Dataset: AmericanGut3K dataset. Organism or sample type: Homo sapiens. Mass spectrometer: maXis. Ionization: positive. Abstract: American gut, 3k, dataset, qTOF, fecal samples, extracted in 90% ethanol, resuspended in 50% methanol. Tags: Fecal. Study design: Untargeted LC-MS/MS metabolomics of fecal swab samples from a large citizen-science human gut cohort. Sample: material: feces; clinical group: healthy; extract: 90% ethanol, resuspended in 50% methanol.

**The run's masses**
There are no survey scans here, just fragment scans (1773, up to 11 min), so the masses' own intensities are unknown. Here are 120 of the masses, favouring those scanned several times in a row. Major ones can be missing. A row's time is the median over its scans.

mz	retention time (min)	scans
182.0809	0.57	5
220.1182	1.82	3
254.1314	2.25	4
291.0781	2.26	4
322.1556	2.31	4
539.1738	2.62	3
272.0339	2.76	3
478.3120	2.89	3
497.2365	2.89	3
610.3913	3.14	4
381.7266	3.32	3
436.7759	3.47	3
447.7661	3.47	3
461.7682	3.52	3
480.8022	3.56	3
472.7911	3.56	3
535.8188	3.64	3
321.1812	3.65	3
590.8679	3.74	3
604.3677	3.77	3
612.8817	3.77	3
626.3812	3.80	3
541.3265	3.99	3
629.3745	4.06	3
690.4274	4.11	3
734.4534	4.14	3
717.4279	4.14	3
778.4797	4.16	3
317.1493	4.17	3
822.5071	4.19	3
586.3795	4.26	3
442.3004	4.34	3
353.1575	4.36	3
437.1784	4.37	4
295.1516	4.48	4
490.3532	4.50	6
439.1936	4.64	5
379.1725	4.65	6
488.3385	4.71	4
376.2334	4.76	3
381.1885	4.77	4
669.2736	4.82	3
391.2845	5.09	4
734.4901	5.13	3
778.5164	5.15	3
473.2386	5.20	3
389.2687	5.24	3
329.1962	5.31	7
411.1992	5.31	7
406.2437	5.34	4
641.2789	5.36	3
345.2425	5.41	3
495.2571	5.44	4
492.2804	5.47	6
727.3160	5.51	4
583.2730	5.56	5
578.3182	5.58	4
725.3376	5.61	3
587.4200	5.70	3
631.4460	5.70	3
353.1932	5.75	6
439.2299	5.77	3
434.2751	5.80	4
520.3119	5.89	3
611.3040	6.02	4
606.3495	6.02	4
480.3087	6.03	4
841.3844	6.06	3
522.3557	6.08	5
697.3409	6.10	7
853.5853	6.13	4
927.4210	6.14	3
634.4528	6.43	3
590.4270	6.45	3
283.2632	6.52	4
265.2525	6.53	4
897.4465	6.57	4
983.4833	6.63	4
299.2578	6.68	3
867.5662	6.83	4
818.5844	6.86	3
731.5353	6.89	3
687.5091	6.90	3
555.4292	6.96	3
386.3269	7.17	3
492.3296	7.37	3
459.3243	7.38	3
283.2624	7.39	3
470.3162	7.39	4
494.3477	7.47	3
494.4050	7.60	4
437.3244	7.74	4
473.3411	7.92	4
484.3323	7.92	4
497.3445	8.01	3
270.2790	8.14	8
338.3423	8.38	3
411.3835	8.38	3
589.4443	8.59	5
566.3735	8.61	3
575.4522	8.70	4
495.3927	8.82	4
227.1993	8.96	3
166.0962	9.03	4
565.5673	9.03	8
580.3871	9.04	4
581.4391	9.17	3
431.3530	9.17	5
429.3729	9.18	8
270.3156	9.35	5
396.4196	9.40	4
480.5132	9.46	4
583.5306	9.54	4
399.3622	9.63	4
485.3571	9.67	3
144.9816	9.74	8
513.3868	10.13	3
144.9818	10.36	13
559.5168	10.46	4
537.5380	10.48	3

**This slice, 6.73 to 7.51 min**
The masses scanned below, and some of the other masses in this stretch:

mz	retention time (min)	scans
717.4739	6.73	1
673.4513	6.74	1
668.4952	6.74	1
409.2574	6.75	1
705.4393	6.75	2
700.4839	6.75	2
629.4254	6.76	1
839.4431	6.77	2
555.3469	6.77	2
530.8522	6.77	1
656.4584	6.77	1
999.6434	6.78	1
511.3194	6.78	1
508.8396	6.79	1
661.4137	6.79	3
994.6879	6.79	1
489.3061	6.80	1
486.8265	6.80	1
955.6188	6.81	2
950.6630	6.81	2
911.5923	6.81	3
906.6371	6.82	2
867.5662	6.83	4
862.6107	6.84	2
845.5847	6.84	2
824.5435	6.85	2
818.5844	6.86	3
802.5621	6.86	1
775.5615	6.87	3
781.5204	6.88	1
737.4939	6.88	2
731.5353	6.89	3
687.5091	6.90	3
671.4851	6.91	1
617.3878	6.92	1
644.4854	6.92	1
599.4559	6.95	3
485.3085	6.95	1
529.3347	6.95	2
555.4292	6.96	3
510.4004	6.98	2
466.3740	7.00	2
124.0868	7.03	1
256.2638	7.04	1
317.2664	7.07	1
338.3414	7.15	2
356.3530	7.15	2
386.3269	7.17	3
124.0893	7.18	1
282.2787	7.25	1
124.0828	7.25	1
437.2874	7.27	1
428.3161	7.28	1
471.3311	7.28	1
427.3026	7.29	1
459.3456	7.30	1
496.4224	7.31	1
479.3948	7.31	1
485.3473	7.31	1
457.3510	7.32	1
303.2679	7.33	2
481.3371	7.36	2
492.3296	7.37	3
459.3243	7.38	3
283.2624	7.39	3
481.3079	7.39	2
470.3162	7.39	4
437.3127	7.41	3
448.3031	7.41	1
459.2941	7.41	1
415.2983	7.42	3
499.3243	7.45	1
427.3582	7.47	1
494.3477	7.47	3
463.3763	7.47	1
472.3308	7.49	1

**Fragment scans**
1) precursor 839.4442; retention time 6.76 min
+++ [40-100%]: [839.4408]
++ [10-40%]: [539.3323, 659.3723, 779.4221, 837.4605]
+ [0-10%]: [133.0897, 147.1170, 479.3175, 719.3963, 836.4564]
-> Tentative composition C41H68NaO16+. This scan alone may not settle the call. Confidence 0.76.
Annotated peaks:
- 147.1170 C11H15+
- 479.3175 C24H47O9+
- 539.3323 C31H48NaO6+
- 659.3723 C35H56NaO10+
- 839.4408 C41H68NaO16+ precursor

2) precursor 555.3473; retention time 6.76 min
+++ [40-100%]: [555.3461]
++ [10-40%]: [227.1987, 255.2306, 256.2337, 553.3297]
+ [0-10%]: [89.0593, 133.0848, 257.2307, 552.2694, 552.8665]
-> Tentative composition C28H52NaO9+. This scan alone may not settle the call. Confidence 0.59.
Annotated peaks:
- 89.0593 C4H9O2+
- 227.1987 C14H27O2+
- 255.2306 C16H31O2+
- 555.3461 C28H52NaO9+ precursor
Chance of each structure for C28H52O9 [M+Na]+:
- CCCCCCCCCC(CC(=O)O)OC(=O)CC(CCCCCCC)OC1OC(C)C(O)C(O)C1O: 7%
- CCCCCCCCCC(CC(=O)OC(CCCCCCC)CC(=O)O)OC1OC(C)C(O)C(O)C1O: 5%
- not listed: 88%

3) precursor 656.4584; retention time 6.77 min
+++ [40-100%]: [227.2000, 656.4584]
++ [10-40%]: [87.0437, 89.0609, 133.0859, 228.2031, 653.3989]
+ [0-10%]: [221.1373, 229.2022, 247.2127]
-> Likely CCCCCCCCCCCC(=O)OCCOCCOCCOCCOCCOCCOCCOCCOCCOC(C)=O or a close isomer (C32H62O12, [M+NH4]+). Confidence 0.76. Class: Fatty Acyls.
Annotated peaks:
- 87.0437 C4H7O2+
- 221.1373 C10H21O5+
- 227.2000 C14H27O2+
- 656.4584 C32H66NO12+ precursor

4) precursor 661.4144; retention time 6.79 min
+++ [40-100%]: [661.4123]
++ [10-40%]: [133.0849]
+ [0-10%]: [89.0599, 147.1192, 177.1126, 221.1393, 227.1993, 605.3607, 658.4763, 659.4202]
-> Comes out with scan 3, and together they fit one molecule, C32H62O12, as [M+NH4]+ there and [M+Na]+ here. So this ion is probably C32H62NaO12+.
Annotated peaks:
- 89.0599 C4H9O2+
- 221.1393 C10H21O5+
- 227.1993 C14H27O2+
- 661.4123 C32H62NaO12+ precursor
Chance of each structure for C32H62O12 [M+Na]+:
- CCCCCCCCCCCCCC(=O)OCCOCCOCCOCCOCCOCCOCCOCCOCC(=O)O (in silico): 21%
- not listed: 79%

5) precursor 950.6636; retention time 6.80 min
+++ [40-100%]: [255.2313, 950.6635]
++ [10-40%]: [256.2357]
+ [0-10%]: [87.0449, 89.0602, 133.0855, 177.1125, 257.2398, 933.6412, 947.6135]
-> Likely CCCCCCCCCCCCCC(=O)OCCOCCOCCOCCOCCOCCOCCOCCOCCOCCOCCOCCOCCOCCOCCOCCO or a close isomer (C46H92O18, [M+NH4]+). Confidence 0.73. Class: Fatty Acyls.
Annotated peaks:
- 89.0602 C4H9O2+
- 255.2313 C16H31O2+
- 950.6635 C46H96NO18+ precursor

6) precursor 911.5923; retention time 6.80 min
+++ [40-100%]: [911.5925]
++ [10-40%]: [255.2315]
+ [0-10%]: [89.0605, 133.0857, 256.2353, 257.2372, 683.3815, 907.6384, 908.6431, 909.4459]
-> Likely CCCCCCCCCCCCCC(=O)OCCOCCOCCOCCOCCOCCOCCOCCOCCOCCOCCOCCOCCOCCOCCO or a close isomer (C44H88O17, [M+Na]+).

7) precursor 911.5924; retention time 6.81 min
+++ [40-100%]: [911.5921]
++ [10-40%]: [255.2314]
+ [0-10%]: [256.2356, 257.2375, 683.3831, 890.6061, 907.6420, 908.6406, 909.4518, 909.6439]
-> Likely CCCCCCCCCCCCCC(=O)OCCOCCOCCOCCOCCOCCOCCOCCOCCOCCOCCOCCOCCOCCOCCO or a close isomer (C44H88O17, [M+Na]+).

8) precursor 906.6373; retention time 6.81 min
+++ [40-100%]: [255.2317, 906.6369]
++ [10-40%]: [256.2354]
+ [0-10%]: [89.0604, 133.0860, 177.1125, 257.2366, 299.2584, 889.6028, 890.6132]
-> Elutes with scan 6, and the two masses fit one molecule, C44H88O17, as [M+Na]+ there and [M+NH4]+ here. Likely CCCCCCCCCCCCCC(=O)OCCOCCOCCOCCOCCOCCOCCOCCOCCOCCOCCOCCOCCOCCOCCO or a close isomer (C44H88O17, [M+NH4]+). Confidence 0.78.
Annotated peaks:
- 89.0604 C4H9O2+
- 255.2317 C16H31O2+
- 906.6369 C44H92NO17+ precursor

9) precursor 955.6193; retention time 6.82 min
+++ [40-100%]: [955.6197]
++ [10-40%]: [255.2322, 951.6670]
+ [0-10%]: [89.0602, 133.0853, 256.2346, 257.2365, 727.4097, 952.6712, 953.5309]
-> Comes out with scan 5, and the two masses fit one molecule, C46H92O18, as [M+NH4]+ there and [M+Na]+ here. That would make the ion C46H92NaO18+.

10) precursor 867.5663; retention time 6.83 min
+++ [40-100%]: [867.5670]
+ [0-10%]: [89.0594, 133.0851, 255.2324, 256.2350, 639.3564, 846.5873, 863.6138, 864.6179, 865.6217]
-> Tentative composition C42H84NaO16+. Another ion of the same compound would help confirm this.

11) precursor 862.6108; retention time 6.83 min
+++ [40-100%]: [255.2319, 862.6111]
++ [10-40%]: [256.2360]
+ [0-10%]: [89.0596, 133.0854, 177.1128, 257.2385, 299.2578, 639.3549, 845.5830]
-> Likely CCCCCCCCCCCCCC(=O)OCCOCCOCCOCCOCCOCCOCCOCCOCCOCCOCCOCCOCCOCCO or a close isomer (C42H84O16, [M+NH4]+). Confidence 0.78. Class: Fatty Acyls.
Annotated peaks:
- 89.0596 C4H9O2+
- 255.2319 C16H31O2+
- 862.6111 C42H88NO16+ precursor

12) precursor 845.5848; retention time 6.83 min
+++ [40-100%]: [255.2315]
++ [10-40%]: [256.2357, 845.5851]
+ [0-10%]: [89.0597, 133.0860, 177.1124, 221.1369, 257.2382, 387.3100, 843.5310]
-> Comes out with scan 11, and the two masses fit one molecule, C42H84O16, as [M+NH4]+ there and [M+H]+ here. Tentatively CCCCCCCCCCCCCC(=O)OCCOCCOCCOCCOCCOCCOCCOCCOCCOCCOCCOCCOCCOCCO or a related isomer (C42H84O16, [M+H]+). Confidence 0.62.
Annotated peaks:
- 89.0597 C4H9O2+
- 255.2315 C16H31O2+
- 845.5851 C42H85O16+ precursor

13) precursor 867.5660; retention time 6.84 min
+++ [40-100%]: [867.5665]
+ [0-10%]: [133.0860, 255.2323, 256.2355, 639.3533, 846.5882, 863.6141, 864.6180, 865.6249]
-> Comes out with scan 11, and together they fit one molecule, C42H84O16, as [M+NH4]+ there and [M+Na]+ here. That would make the ion C42H84NaO16+.

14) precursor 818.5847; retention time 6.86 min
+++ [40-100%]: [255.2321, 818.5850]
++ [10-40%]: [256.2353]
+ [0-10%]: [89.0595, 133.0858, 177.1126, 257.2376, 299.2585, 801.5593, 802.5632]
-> Likely CCCCCCCCCCCCCC(=O)OCCOCCOCCOCCOCCOCCOCCOCCOCCOCCOCCOCCOCCO or a close isomer (C40H80O15, [M+NH4]+). Confidence 0.78. Class: Fatty Acyls.
Annotated peaks:
- 89.0595 C4H9O2+
- 255.2321 C16H31O2+
- 801.5593 C40H81O15+ (loss of NH3)
- 818.5850 C40H84NO15+ precursor

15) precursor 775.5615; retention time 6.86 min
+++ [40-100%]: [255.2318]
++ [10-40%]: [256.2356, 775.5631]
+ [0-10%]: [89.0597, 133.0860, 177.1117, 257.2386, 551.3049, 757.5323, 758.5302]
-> Tentative composition C39H81O14+. The selected precursor is its M+2 isotope peak. Confidence 0.69.

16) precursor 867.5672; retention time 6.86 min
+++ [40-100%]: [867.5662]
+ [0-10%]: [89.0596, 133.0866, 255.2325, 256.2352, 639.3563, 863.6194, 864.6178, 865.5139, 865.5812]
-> Appears at about the same time as scan 11, and together they fit one molecule, C42H84O16, as [M+NH4]+ there and [M+Na]+ here. The ion is then C42H84NaO16+.

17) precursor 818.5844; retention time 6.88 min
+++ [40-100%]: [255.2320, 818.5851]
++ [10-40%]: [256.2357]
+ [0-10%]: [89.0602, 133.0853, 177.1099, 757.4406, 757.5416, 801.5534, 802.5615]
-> Likely CCCCCCCCCCCCCC(=O)OCCOCCOCCOCCOCCOCCOCCOCCOCCOCCOCCOCCOCCO or a close isomer (C40H80O15, [M+NH4]+). Confidence 0.78. Class: Fatty Acyls.
Annotated peaks:
- 89.0602 C4H9O2+
- 255.2320 C16H31O2+
- 818.5851 C40H84NO15+ precursor

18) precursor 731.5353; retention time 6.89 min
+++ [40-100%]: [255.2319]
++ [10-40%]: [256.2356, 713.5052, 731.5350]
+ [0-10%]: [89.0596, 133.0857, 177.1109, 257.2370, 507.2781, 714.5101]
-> Tentative composition C37H77O13+. The selected precursor is its M+2 isotope peak. Confidence 0.53.

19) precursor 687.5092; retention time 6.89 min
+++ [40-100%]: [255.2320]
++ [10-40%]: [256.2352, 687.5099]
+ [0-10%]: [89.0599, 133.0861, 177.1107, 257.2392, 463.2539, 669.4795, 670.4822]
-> Tentative composition C35H73O12+. Confidence 0.72. Class: Organooxygen compounds. The selected precursor is its M+2 isotope peak.

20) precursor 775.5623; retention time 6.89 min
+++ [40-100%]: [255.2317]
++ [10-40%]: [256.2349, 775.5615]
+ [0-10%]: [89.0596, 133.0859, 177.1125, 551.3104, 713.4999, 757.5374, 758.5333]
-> Fragments with one fitting formula: 89.0596 C4H9O2+. Formula: undetermined. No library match.

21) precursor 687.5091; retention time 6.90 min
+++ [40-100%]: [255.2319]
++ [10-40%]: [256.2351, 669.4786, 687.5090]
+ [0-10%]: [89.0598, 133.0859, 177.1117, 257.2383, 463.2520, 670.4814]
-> Tentative composition C35H73O12+. The selected precursor is its M+2 isotope peak. Confidence 0.64.

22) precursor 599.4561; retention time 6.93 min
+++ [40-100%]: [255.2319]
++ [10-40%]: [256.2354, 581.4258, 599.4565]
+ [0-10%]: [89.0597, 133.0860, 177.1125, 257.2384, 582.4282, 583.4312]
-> Tentative composition C31H65O10+. The selected precursor is its M+2 isotope peak. Confidence 0.53.

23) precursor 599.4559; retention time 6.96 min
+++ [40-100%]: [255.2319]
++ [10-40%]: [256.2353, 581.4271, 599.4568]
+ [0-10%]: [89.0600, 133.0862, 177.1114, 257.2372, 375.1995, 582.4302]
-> Tentative composition C40H59N2O2+. The call may need more than this one scan. Confidence 0.64.
Annotated peaks:
- 255.2319 C16H31O2+
- 599.4568 C40H59N2O2+ precursor

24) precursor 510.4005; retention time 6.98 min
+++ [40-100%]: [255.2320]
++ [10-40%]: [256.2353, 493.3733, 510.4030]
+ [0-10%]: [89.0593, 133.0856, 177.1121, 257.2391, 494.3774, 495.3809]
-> Tentatively CCCCCCCCCCCCCC(=O)OCCOCCOCCOCCOCCOCCO or a related isomer (C26H52O8, [M+NH4]+). Confidence 0.60.
Annotated peaks:
- 255.2320 C16H31O2+
- 493.3733 C26H53O8+ (loss of NH3)
- 510.4030 C26H56NO8+ precursor

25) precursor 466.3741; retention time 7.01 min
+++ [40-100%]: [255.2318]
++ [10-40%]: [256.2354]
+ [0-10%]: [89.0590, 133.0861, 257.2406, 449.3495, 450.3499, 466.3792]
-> Tentatively CCCCCCCCCCCCCC(=O)OCCOCCOCCOCCOCCO or a related isomer (C24H48O7, [M+NH4]+). Confidence 0.67.
Annotated peaks:
- 255.2318 C16H31O2+

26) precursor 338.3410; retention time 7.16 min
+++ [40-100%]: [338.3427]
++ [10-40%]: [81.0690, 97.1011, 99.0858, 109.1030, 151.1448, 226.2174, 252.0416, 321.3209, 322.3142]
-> Tentative composition C22H44NO+.

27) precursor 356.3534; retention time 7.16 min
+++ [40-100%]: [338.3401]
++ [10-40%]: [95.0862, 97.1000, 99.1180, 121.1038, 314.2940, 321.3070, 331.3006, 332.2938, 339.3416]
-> Tentative composition C22H46NO2+.

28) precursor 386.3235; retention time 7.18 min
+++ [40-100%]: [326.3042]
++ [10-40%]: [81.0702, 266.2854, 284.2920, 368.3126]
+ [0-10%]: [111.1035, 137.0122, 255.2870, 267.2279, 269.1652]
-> Composition C22H44NO4+; not identified further. Confidence 0.93. Class: Carboxylic acids and derivatives. This scan alone may not settle the call.
Annotated peaks:
- 81.0702 C6H9+
- 266.2854 C18H36N+
- 326.3042 C20H40NO2+ (loss of C2H4O2)

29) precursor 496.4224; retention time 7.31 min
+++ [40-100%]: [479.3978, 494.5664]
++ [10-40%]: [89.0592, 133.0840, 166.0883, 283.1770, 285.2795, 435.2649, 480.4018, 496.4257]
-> Tentative composition C26H58NO7+. This scan alone may not settle the call.

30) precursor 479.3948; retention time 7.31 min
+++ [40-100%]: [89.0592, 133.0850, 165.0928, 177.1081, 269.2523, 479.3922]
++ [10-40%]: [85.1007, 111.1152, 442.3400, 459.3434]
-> Tentative composition C26H55O7+.

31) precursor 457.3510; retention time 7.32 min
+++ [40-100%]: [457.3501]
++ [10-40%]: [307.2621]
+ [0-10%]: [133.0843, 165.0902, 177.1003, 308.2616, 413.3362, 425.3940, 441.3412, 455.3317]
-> Tentative composition C26H49O6+. This scan alone may not settle the call.

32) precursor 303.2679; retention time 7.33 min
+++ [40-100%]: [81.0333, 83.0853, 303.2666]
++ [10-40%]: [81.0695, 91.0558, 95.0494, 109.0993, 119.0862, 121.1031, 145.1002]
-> Composition C21H35O+; not identified further.

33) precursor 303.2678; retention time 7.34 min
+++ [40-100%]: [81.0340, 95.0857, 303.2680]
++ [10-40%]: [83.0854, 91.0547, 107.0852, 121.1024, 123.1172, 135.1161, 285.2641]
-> Tentative composition C21H35O+. Confidence 0.83.
Annotated peaks:
- 81.0340 C5H5O+
- 83.0854 C6H11+
- 91.0547 C7H7+
- 95.0857 C7H11+
- 107.0852 C8H11+
- 123.1172 C9H15+
- 135.1161 C10H15+
- 303.2680 C21H35O+ precursor

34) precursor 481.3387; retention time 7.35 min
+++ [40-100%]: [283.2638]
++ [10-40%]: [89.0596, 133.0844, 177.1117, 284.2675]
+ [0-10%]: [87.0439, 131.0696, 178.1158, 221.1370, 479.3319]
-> Fragments with one fitting formula: 89.0596 C4H9O2+. Possible markers: 89.0596 (polyethylene glycol unit). Ranked ion formulas (unconfirmed): C25H45N4O5+ 0.08. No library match.

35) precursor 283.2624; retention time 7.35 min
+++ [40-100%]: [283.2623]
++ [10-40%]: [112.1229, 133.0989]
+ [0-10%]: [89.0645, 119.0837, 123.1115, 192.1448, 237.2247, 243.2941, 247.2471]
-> Likely formula C18H34O2 ([M+H]+, ion C18H35O2+).

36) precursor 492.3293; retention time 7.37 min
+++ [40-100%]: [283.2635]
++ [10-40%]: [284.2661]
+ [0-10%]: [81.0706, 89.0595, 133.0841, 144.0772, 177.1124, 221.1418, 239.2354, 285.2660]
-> Tentative composition C28H46NO6+. This scan alone may not settle the call. Confidence 0.68.
Annotated peaks:
- 239.2354 C16H31O+
- 283.2635 C18H35O2+

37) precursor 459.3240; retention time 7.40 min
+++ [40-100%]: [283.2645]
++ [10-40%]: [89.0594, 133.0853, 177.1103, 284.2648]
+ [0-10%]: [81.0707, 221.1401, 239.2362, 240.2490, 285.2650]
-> Tentative composition C27H43N2O4+. This scan alone may not settle the call.

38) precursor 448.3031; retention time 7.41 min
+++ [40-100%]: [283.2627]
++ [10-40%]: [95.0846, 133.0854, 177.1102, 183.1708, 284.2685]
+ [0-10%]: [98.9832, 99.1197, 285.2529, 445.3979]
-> Tentative composition C26H42NO5+. This scan alone may not settle the call. Confidence 0.84.
Annotated peaks:
- 95.0846 C7H11+
- 283.2627 C18H35O2+

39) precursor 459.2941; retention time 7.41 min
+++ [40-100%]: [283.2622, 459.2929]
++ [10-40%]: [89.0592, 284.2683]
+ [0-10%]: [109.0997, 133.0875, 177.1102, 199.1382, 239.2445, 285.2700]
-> Tentative composition C24H43O8+. This scan alone may not settle the call. Confidence 0.80.
Annotated peaks:
- 89.0592 C4H9O2+
- 283.2622 C18H35O2+
- 459.2929 C24H43O8+ precursor

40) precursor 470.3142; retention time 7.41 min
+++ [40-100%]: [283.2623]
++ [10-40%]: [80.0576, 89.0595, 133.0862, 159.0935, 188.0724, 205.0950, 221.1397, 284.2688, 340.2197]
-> Fragments with one fitting formula: 89.0595 C4H9O2+. Possible markers: 89.0595 (polyethylene glycol unit). Formula: undetermined. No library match.

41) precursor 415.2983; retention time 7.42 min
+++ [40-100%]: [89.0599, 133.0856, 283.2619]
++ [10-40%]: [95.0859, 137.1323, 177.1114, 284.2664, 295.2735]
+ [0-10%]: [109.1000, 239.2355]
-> Fragments with one fitting formula: 137.1323 C10H17+, 95.0859 C7H11+, 89.0599 C4H9O2+. Possible markers: 89.0599 (polyethylene glycol unit). Formula: undetermined. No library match.

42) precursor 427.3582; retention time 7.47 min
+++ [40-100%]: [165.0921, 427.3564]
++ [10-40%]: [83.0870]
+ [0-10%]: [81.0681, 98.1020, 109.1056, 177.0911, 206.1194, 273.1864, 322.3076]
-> Composition C29H47O2+; not identified further. This scan alone may not settle the call.

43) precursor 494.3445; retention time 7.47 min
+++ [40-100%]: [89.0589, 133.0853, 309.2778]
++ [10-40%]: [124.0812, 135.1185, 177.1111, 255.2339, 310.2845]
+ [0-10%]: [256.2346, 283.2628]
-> Tentative composition C26H49NNaO6+. Confidence 0.57.
Annotated peaks:
- 283.2628 C18H35O2+
- 309.2778 C20H37O2+

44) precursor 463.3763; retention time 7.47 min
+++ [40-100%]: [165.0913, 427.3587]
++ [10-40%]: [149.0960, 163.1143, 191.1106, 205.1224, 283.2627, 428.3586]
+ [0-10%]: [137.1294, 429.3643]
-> Tentative composition C29H51O4+. Confidence 0.57.
Annotated peaks:
- 149.0960 C10H13O+
- 165.0913 C10H13O2+
- 205.1224 C13H17O2+
- 283.2627 C18H35O2+
- 427.3587 C29H47O2+ (loss of 2 H2O)
Chance of each structure for C29H50O4 [M+H]+:
- Alpha-Tocospiro A, CC(=O)C1(O)C(C)=C(C)C(=O)C12CCC(C)(CCCC(C)CCCC(C)CCCC(C)C)O2: 11%
- CC1=C(C)C(=O)C(CCC(C)(O)CCCC(C)CCCC(C)CCCC(C)CO)=C(C)C1=O: 9%
- not listed: 80%

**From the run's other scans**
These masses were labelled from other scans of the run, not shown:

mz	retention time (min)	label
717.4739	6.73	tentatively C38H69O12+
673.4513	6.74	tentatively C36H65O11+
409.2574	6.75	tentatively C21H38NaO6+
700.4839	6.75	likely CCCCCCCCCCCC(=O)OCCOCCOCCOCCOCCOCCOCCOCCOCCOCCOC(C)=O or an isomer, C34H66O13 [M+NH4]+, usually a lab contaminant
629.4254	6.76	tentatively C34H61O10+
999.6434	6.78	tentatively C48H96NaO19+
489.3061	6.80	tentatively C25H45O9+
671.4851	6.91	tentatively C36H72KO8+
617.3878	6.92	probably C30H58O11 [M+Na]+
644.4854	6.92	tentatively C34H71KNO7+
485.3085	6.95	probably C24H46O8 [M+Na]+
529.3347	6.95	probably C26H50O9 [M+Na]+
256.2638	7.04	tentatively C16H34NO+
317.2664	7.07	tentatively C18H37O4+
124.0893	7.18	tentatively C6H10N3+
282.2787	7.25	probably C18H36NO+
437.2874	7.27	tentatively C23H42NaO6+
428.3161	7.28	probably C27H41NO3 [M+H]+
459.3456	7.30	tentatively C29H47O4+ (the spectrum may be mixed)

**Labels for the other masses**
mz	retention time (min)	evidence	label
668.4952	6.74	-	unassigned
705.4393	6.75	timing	probably [M+Na]+ of the molecule that gives 700.4839 (C34H66O13), usually a lab contaminant
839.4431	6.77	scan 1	tentatively C41H68NaO16+
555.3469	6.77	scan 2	tentatively C28H52NaO9+
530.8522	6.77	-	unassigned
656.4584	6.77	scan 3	likely CCCCCCCCCCCC(=O)OCCOCCOCCOCCOCCOCCOCCOCCOCCOC(C)=O or an isomer, C32H62O12 [M+NH4]+, usually a lab contaminant
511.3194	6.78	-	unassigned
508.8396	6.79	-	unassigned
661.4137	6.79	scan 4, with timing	probably [M+Na]+ of the molecule that gives 656.4584 (C32H62O12), usually a lab contaminant
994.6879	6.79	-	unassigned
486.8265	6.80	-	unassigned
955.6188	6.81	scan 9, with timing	probably [M+Na]+ of the molecule that gives 950.6630 (C46H92O18), usually a lab contaminant
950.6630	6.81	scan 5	likely CCCCCCCCCCCCCC(=O)OCCOCCOCCOCCOCCOCCOCCOCCOCCOCCOCCOCCOCCOCCOCCOCCO or an isomer, C46H92O18 [M+NH4]+, usually a lab contaminant
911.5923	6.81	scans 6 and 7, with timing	probably [M+Na]+ of the molecule that gives 906.6371 (C44H88O17), usually a lab contaminant
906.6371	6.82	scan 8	likely CCCCCCCCCCCCCC(=O)OCCOCCOCCOCCOCCOCCOCCOCCOCCOCCOCCOCCOCCOCCOCCO or an isomer, C44H88O17 [M+NH4]+, usually a lab contaminant
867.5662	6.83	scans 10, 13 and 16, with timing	probably [M+Na]+ of the molecule that gives 862.6107 (C42H84O16), usually a lab contaminant
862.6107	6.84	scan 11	likely CCCCCCCCCCCCCC(=O)OCCOCCOCCOCCOCCOCCOCCOCCOCCOCCOCCOCCOCCOCCO or an isomer, C42H84O16 [M+NH4]+, usually a lab contaminant
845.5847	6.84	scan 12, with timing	probably [M+H]+ of the molecule that gives 862.6107 (C42H84O16), usually a lab contaminant
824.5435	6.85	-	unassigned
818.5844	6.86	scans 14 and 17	likely CCCCCCCCCCCCCC(=O)OCCOCCOCCOCCOCCOCCOCCOCCOCCOCCOCCOCCOCCO or an isomer, C40H80O15 [M+NH4]+, usually a lab contaminant
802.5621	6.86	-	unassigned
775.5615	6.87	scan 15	perhaps an isotope peak of C39H81O14+
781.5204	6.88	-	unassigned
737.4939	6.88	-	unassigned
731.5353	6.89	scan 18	perhaps an isotope peak of C37H77O13+
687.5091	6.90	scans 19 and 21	perhaps an isotope peak of C35H73O12+
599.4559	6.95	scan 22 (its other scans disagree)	perhaps an isotope peak of C31H65O10+
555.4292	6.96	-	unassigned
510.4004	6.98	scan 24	tentatively CCCCCCCCCCCCCC(=O)OCCOCCOCCOCCOCCOCCO or an isomer, C26H52O8 [M+NH4]+, usually a lab contaminant
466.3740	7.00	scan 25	tentatively CCCCCCCCCCCCCC(=O)OCCOCCOCCOCCOCCO or an isomer, C24H48O7 [M+NH4]+, usually a lab contaminant
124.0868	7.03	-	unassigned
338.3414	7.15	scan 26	tentatively C22H44NO+
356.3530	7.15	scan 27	tentatively C22H46NO2+
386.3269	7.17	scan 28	probably C22H44NO4+
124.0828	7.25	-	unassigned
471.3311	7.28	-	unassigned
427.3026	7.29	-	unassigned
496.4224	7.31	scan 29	tentatively C26H58NO7+
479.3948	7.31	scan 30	tentatively C26H55O7+
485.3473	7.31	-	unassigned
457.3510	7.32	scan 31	tentatively C26H49O6+
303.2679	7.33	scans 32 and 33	probably C21H35O+
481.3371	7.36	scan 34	unassigned
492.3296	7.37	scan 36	tentatively C28H46NO6+
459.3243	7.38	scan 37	tentatively C27H43N2O4+
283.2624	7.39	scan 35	probably C18H34O2 [M+H]+
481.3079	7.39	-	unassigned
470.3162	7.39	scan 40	unassigned
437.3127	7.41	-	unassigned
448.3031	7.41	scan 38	tentatively C26H42NO5+
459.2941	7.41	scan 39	tentatively C24H43O8+
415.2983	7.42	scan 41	unassigned
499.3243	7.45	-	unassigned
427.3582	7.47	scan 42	probably C29H47O2+
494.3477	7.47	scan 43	tentatively C26H49NNaO6+
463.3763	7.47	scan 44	tentatively C29H51O4+
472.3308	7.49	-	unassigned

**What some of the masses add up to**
- At 6.75 min, 2 masses probably come from one molecule, likely CCCCCCCCCCCC(=O)OCCOCCOCCOCCOCCOCCOCCOCCOCCOCCOC(C)=O or an isomer (C34H66O13), usually a lab contaminant: 700.4839 [M+NH4]+ and 705.4393 [M+Na]+.
- At 6.77 min, 2 masses probably come from one molecule, likely CCCCCCCCCCCC(=O)OCCOCCOCCOCCOCCOCCOCCOCCOCCOC(C)=O or an isomer (C32H62O12), usually a lab contaminant: 656.4584 [M+NH4]+ and 661.4137 [M+Na]+.
- At 6.81 min, 2 masses probably come from one molecule, likely CCCCCCCCCCCCCC(=O)OCCOCCOCCOCCOCCOCCOCCOCCOCCOCCOCCOCCOCCOCCOCCOCCO or an isomer (C46H92O18), usually a lab contaminant: 950.6630 [M+NH4]+ and 955.6188 [M+Na]+.
- At 6.82 min, 2 masses probably come from one molecule, likely CCCCCCCCCCCCCC(=O)OCCOCCOCCOCCOCCOCCOCCOCCOCCOCCOCCOCCOCCOCCOCCO or an isomer (C44H88O17), usually a lab contaminant: 906.6371 [M+NH4]+ and 911.5923 [M+Na]+.
- At 6.84 min, 3 masses probably come from one molecule, likely CCCCCCCCCCCCCC(=O)OCCOCCOCCOCCOCCOCCOCCOCCOCCOCCOCCOCCOCCOCCO or an isomer (C42H84O16), usually a lab contaminant: 862.6107 [M+NH4]+, 845.5847 [M+H]+ and 867.5662 [M+Na]+.